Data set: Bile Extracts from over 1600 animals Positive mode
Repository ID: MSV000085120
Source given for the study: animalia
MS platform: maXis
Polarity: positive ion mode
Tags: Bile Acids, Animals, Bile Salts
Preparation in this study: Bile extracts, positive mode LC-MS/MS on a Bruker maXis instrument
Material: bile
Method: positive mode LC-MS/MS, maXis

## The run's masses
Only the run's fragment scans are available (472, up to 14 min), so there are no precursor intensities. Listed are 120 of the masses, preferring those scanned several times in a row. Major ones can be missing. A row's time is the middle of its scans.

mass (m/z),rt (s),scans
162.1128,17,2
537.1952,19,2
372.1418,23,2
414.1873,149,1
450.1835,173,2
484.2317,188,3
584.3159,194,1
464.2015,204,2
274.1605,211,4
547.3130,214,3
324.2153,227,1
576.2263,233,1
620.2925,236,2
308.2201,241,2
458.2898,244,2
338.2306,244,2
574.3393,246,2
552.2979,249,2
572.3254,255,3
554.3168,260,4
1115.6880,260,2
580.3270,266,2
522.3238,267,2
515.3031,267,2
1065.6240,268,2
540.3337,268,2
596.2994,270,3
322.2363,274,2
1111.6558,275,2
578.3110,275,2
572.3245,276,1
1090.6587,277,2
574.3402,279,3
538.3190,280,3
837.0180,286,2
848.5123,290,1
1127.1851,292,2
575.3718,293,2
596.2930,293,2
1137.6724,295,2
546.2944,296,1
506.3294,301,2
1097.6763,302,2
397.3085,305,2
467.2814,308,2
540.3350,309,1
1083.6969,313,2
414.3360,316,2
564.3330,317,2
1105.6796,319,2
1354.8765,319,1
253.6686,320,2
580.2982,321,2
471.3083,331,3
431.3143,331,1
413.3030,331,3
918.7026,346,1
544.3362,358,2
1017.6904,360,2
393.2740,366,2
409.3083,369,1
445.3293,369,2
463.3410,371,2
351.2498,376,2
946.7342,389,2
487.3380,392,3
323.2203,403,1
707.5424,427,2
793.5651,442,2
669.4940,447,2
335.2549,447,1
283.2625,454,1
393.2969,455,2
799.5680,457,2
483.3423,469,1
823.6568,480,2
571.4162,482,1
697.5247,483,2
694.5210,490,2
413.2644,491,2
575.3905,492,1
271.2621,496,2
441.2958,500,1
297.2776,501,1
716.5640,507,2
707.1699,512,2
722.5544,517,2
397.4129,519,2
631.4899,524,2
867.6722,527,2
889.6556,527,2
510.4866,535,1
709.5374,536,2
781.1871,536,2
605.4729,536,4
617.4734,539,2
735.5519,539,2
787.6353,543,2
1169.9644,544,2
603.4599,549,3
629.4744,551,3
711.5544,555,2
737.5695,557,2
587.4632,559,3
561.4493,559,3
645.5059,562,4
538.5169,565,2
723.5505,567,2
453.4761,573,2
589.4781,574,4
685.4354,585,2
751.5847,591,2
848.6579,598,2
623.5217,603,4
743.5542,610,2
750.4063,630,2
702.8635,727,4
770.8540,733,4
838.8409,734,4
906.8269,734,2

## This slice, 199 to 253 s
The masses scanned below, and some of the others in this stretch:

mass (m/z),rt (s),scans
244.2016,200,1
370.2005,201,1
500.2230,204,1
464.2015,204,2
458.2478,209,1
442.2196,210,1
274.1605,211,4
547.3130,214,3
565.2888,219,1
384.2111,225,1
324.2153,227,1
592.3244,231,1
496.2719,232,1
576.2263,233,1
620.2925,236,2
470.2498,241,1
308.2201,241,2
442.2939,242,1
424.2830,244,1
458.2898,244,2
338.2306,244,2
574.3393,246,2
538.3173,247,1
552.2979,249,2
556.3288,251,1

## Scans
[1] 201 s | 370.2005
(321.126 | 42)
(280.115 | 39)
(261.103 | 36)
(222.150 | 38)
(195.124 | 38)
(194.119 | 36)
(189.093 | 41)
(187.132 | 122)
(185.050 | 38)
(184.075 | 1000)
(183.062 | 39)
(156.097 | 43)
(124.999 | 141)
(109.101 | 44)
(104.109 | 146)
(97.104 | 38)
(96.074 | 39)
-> Probably LPC 7:0, C15H32NO7P, as [M+H]+.
Assigned peaks:
  109.101 C8H13+
  124.999 C2H6O4P+
  187.132 C10H19O3+

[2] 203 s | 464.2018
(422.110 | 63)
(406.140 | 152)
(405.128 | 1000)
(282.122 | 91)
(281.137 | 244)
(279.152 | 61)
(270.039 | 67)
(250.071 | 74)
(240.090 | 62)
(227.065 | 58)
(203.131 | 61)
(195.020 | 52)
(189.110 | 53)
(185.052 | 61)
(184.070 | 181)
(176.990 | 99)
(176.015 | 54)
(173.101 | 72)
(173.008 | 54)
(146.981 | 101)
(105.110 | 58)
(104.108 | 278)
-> Best ion formula, uncertain: C18H36NNaO9P+.
Possible structures for C18H36NO9P [M+Na]+ (probability):
  COC(=O)CCCCCCCC(=O)OCC(O)COP(=O)([O-])OCC[N+](C)(C)C (in silico) (0.11)
  none of these (0.89)
Assigned peaks:
  104.108 C5H14NO+
  146.981 C2H5NaO4P+
  173.008 C6H5O6+
  176.015 C3H7NNaO6+
  250.071 C12H12NO5+
  270.039 C7H13NO8P+
  282.122 C12H22NNaO3P+
  405.128 C15H27NaO9P+ (loss of C3H9N)

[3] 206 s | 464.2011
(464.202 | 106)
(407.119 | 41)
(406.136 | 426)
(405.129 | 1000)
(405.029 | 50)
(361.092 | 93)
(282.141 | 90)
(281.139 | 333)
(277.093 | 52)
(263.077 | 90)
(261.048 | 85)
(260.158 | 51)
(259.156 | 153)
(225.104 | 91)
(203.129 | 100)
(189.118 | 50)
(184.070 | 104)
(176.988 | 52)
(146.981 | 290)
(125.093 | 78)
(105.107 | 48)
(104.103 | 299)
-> Tentatively the lipid LPC 10:1;O2 (C18H36NO9P, [M+Na]+).
Assigned peaks:
  125.093 C6H14NaO+
  146.981 C2H5NaO4P+
  203.129 C10H19O4+
  261.048 C8H15NaO6P+
  281.139 C15H21O5+
  405.129 C15H27NaO9P+ (loss of C3H9N)
  464.202 precursor

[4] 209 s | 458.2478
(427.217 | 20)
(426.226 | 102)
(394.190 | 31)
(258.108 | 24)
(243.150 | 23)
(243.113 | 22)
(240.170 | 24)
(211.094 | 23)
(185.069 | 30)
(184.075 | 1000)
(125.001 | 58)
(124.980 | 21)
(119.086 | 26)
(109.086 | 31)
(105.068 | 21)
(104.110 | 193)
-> Best ion formula, uncertain: C19H41NO9P+.
Assigned peaks:
  125.001 C2H6O4P+
  426.226 C18H37NO8P+ (loss of CH4O)

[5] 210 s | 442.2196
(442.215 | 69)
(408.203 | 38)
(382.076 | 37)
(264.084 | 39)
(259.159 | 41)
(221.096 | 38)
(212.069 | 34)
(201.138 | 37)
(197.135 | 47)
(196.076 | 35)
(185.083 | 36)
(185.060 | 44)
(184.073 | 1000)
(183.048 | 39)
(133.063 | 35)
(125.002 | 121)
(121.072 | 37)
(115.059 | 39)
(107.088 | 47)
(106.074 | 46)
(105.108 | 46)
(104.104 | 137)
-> Best ion formula, uncertain: C18H37NO9P+. Class: Glycerophospholipids.
Possible structures for C18H36NO9P [M+H]+ (probability):
  CC(=O)OC(COCCCCCCCC(=O)O)COP(=O)([O-])OCC[N+](C)(C)C (0.13)
  none of these (0.87)
Assigned peaks:
  185.060 C12H9O2+

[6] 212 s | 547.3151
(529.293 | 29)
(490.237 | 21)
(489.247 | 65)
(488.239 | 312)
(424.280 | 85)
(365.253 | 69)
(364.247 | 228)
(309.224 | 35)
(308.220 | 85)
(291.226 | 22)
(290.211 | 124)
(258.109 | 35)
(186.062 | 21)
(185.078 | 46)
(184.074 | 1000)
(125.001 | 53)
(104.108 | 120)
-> Mass differences fit C3H9N to 488.239. Small ions: 104.108 C5H14NO+. Formula: undetermined. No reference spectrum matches.

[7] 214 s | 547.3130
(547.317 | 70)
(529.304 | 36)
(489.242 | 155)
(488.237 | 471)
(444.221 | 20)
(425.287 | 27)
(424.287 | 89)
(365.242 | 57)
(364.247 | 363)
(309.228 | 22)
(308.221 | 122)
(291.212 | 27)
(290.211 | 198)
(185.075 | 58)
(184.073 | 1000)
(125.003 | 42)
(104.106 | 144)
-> Mass differences fit C3H9N to 488.237. Small ions: 104.106 C5H14NO+. Formula: undetermined. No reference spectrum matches.

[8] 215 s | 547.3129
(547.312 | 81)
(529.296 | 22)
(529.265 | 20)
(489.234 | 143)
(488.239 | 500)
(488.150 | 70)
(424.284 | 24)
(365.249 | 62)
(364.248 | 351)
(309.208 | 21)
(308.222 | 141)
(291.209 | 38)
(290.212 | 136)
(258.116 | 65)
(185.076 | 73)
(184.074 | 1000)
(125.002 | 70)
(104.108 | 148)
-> Mass differences fit C3H9N to 488.239. Small ions: 104.108 C5H14NO+. Formula: undetermined. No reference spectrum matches.

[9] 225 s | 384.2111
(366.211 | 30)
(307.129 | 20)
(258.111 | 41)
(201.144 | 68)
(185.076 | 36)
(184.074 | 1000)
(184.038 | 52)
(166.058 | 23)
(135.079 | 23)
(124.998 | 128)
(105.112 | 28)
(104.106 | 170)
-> Tentatively the lipid LPC 8:0 (C16H34NO7P, [M+H]+).
Assigned peaks:
  104.106 C5H14NO+
  124.998 C2H6O4P+
  258.111 C8H21NO6P+

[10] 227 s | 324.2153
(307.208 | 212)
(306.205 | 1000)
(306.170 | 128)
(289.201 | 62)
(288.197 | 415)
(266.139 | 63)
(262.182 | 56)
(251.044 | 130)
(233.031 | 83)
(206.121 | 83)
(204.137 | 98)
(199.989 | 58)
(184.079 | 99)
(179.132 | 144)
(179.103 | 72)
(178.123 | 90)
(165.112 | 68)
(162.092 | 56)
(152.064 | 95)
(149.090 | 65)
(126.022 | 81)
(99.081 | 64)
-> Best ion formula, uncertain: C18H30NO4+.
Assigned peaks:
  99.081 C6H11O+
  162.092 C10H12NO+
  165.112 C7H17O4+
  178.123 C11H16NO+
  204.137 C13H18NO+
  262.182 C16H24NO2+ (loss of C2H6O2)
  266.139 C14H20NO4+ (loss of C4H10)
  288.197 C18H26NO2+ (loss of 2 H2O)
  306.205 C18H28NO3+ (loss of H2O)

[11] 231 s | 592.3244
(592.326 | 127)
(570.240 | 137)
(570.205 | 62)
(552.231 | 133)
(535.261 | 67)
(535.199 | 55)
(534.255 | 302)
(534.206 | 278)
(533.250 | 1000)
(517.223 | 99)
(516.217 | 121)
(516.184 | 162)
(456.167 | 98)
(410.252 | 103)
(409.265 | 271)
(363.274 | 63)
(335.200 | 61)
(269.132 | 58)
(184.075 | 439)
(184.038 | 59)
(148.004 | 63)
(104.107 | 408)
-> Tentatively the lipid LPC 18:1;O3 (C26H52NO10P, [M+Na]+). Another ion of the same compound would help confirm this.
Assigned peaks:
  104.107 C5H14NO+
  335.200 C16H32O5P+
  363.274 C19H39O6+
  410.252 C20H37NNaO6+
  533.250 C23H43NaO10P+ (loss of C3H9N)
  592.326 precursor

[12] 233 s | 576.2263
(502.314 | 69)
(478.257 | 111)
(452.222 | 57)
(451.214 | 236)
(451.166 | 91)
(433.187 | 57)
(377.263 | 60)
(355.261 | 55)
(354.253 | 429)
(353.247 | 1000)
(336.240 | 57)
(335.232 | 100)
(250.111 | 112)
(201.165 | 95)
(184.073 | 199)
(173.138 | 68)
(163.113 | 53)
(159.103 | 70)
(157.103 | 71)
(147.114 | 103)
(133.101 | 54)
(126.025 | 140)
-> Best ion formula, uncertain: C26H42NO9S2+. A better scan would help confirm this.
Assigned peaks:
  133.101 C10H13+
  157.103 C9H17S+
  163.113 C11H15O+
  250.111 C10H20NO4S+
  355.261 C24H35O2+

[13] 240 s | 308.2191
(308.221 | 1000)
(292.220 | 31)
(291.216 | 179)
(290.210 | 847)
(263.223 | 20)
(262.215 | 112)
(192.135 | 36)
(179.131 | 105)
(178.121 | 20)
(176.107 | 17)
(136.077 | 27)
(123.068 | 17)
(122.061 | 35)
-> Likely formula C18H29NO3 ([M+H]+, ion C18H30NO3+).
Possible structures for C18H29NO3 [M+H]+ (probability):
  1-hydroxy-12-(5-hydroxy-6-methylpyridin-2-yl)dodecan-6-one, Cc1nc(CCCCCCC(=O)CCCCCO)ccc1O (0.06)
  12-(4-hydroxyanilino)dodecanoic acid, O=C(O)CCCCCCCCCCCNc1ccc(O)cc1 (0.04)
  O=C(O)CC1(CN2CC3(CCCCC3)CC2=O)CCCCC1 (0.03)
  none of these (0.87)
Assigned peaks:
  122.061 C7H8NO+
  262.215 C17H28NO+ (loss of CH2O2)
  290.210 C18H28NO2+ (loss of H2O)
  308.221 precursor

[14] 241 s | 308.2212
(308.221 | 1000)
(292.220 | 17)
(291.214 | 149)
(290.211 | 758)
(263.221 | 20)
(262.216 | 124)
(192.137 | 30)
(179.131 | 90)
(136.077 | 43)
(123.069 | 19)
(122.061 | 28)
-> Likely formula C18H29NO3 ([M+H]+, ion C18H30NO3+).
Possible structures for C18H29NO3 [M+H]+ (probability):
  1-hydroxy-12-(5-hydroxy-6-methylpyridin-2-yl)dodecan-6-one, Cc1nc(CCCCCCC(=O)CCCCCO)ccc1O (0.06)
  12-(4-hydroxyanilino)dodecanoic acid, O=C(O)CCCCCCCCCCCNc1ccc(O)cc1 (0.04)
  O=C(O)CC1(CN2CC3(CCCCC3)CC2=O)CCCCC1 (0.03)
  none of these (0.87)
Assigned peaks:
  136.077 C8H10NO+
  262.216 C17H28NO+ (loss of CH2O2)
  290.211 C18H28NO2+ (loss of H2O)
  308.221 precursor

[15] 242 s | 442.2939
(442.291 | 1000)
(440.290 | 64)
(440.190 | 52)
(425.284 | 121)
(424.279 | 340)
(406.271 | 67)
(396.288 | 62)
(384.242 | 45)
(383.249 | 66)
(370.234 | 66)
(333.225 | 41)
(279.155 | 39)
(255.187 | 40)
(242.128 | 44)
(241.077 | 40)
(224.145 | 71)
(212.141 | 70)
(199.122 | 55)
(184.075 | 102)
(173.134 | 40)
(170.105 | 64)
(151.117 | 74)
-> Mass differences fit 2 H2O to 406.271, CH2O2 to 396.288. Formula: undetermined. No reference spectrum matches.

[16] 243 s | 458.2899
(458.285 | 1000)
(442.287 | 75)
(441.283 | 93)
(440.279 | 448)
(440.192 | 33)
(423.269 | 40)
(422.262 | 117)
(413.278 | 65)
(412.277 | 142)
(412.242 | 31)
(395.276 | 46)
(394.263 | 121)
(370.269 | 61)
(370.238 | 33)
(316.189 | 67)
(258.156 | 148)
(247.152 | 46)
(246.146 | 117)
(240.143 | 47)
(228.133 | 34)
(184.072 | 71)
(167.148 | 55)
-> Best ion formula, uncertain: C27H40NO5+. A better scan would help confirm this.

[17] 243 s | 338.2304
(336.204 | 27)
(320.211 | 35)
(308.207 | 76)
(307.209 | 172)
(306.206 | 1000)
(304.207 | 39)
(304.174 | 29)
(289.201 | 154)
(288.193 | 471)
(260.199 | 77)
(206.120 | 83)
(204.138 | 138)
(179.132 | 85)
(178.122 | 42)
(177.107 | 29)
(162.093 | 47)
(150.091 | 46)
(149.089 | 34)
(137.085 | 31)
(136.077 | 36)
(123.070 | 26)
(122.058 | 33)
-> Likely formula C19H31NO4 ([M+H]+, ion C19H32NO4+).
Possible structures for C19H31NO4 [M+H]+ (probability):
  CCCCCC(O)C=Cc1ocnc1CCCCCCC(=O)OC (0.24)
  none of these (0.76)
Assigned peaks:
  150.091 C9H12NO+
  178.122 C11H16NO+
  204.138 C13H18NO+
  260.199 C17H26NO+ (loss of C2H6O3)
  288.193 C18H26NO2+
  306.206 C18H28NO3+ (loss of CH4O)

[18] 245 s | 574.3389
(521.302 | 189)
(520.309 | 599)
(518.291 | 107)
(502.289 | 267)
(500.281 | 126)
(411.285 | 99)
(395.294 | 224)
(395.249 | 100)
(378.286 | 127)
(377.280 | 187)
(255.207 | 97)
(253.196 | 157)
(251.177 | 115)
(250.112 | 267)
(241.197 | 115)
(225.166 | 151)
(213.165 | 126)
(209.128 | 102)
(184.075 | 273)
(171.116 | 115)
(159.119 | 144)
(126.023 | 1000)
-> [M+H]+ of C29H51NO8S; a weak lead is CC(CCC(O)C(C)C(=O)NCCS(=O)(=O)O)C1CCC2C3C(O)CC4CC(O)CCC4(C)C3CC(O)C12C or something close to it. Class: Steroids and steroid derivatives.
Assigned peaks:
  126.023 C2H8NO3S+
  159.119 C9H19S+
  171.116 C13H15+
  213.165 C16H21+
  225.166 C14H25S+
  241.197 C15H29S+
  250.112 C10H20NO4S+
  251.177 C19H23+
  377.280 C27H37O+
  378.286 C19H40NO6+
  411.285 C27H39O3+
  520.309 C29H46NO5S+ (loss of 3 H2O)

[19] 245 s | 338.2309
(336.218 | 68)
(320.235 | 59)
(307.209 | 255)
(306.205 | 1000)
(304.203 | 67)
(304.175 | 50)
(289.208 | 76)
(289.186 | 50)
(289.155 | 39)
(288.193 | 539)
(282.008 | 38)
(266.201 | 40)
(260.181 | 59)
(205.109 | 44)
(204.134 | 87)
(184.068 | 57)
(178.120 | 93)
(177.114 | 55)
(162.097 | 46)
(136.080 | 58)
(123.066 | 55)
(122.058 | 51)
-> Likely formula C19H31NO4 ([M+H]+, ion C19H32NO4+).
Possible structures for C19H31NO4 [M+H]+ (probability):
  CCCCCC(O)C=Cc1ocnc1CCCCCCC(=O)OC (0.22)
  none of these (0.78)
Assigned peaks:
  123.066 C4H11O4+
  288.193 C18H26NO2+
  306.205 C18H28NO3+ (loss of CH4O)

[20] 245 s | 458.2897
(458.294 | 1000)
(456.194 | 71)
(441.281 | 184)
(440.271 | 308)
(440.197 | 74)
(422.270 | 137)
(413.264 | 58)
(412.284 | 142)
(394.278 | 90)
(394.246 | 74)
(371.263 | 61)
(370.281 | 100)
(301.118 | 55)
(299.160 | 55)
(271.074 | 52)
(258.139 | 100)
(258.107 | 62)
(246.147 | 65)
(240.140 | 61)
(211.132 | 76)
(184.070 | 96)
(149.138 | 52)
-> Mass differences fit 2 H2O to 422.270, CH2O2 to 412.284. Small ions: 149.138 C5H17N4O+. Formula: undetermined. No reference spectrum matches.

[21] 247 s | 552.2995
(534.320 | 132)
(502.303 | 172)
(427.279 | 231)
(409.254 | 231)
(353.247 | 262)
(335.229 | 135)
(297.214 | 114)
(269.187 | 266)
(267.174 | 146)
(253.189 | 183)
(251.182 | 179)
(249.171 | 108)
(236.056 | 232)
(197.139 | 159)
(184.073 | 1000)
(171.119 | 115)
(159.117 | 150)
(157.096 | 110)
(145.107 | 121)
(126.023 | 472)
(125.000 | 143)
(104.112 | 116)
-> Small ions: 159.117 C12H15+, 145.107 C5H13N4O+. Formula: undetermined. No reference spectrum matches.

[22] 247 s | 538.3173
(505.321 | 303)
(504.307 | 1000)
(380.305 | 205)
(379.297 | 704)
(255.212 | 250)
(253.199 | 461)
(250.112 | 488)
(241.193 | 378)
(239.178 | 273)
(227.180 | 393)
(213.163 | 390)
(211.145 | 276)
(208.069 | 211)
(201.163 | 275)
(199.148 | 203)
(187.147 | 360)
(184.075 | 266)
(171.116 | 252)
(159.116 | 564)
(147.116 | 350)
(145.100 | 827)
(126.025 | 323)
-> Best ion formula, uncertain: C29H48NO6S+.
Assigned peaks:
  145.100 C11H13+
  147.116 C11H15+
  159.116 C12H15+
  171.116 C13H15+
  187.147 C14H19+
  199.148 C15H19+
  201.163 C15H21+
  213.163 C16H21+
  239.178 C18H23+
  241.193 C18H25+
  250.112 C10H20NO4S+
  253.199 C16H29S+
  379.297 C27H39O+

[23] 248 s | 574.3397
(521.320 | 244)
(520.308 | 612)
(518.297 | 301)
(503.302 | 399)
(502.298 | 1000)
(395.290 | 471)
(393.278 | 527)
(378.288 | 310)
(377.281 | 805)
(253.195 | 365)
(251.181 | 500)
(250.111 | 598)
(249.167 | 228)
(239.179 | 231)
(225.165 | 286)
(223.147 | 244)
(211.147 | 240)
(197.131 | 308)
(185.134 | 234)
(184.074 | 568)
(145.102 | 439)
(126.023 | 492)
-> Mass differences fit 3 H2O to 520.308. Formula candidates: C29H52NO8S+ 0.25. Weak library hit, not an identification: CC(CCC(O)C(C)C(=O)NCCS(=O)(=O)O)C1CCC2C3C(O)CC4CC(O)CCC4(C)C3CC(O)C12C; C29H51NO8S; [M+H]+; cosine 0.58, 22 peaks.

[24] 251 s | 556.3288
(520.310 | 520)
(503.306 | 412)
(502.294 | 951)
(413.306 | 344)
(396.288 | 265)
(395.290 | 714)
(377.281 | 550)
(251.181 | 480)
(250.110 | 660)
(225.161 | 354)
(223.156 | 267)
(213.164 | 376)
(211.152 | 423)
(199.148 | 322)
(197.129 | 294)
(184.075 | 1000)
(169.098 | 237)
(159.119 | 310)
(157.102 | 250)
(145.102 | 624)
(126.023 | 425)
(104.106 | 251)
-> Mass differences fit 2 H2O to 520.310, 3 H2O to 502.294. Small ions: 104.106 C5H14NO+. Possible markers: 104.106 (choline). Formula candidates: C29H50NO7S+ 0.23. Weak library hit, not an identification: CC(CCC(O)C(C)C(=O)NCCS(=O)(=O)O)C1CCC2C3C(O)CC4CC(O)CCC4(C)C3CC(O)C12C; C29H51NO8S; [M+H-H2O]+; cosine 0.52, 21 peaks.

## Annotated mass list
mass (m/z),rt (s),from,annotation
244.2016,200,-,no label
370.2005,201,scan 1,"likely LPC 7:0, C15H32NO7P [M+H]+, often an added standard"
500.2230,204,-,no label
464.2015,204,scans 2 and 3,"tentatively LPC 10:1;O2, C18H36NO9P [M+Na]+"
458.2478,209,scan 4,tentatively C19H41NO9P+
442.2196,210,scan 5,tentatively C18H37NO9P+
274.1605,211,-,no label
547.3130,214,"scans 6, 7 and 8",no label
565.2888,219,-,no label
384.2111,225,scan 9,"tentatively LPC 8:0, C16H34NO7P [M+H]+"
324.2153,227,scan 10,tentatively C18H30NO4+
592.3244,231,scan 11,"tentatively LPC 18:1;O3, C26H52NO10P [M+Na]+"
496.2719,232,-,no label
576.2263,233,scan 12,tentatively C26H42NO9S2+
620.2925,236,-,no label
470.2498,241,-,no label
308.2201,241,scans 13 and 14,probably C18H29NO3 [M+H]+
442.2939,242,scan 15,no label
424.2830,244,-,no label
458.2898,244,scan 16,tentatively C27H40NO5+
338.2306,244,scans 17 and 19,probably C19H31NO4 [M+H]+
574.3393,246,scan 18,"tentatively CC(CCC(O)C(C)C(=O)NCCS(=O)(=O)O)C1CCC2C3C(O)CC4CC(O)CCC4(C)C3CC(O)C12C or an isomer, C29H51NO8S [M+H]+"
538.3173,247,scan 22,tentatively C29H48NO6S+
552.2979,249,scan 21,no label
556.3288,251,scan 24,no label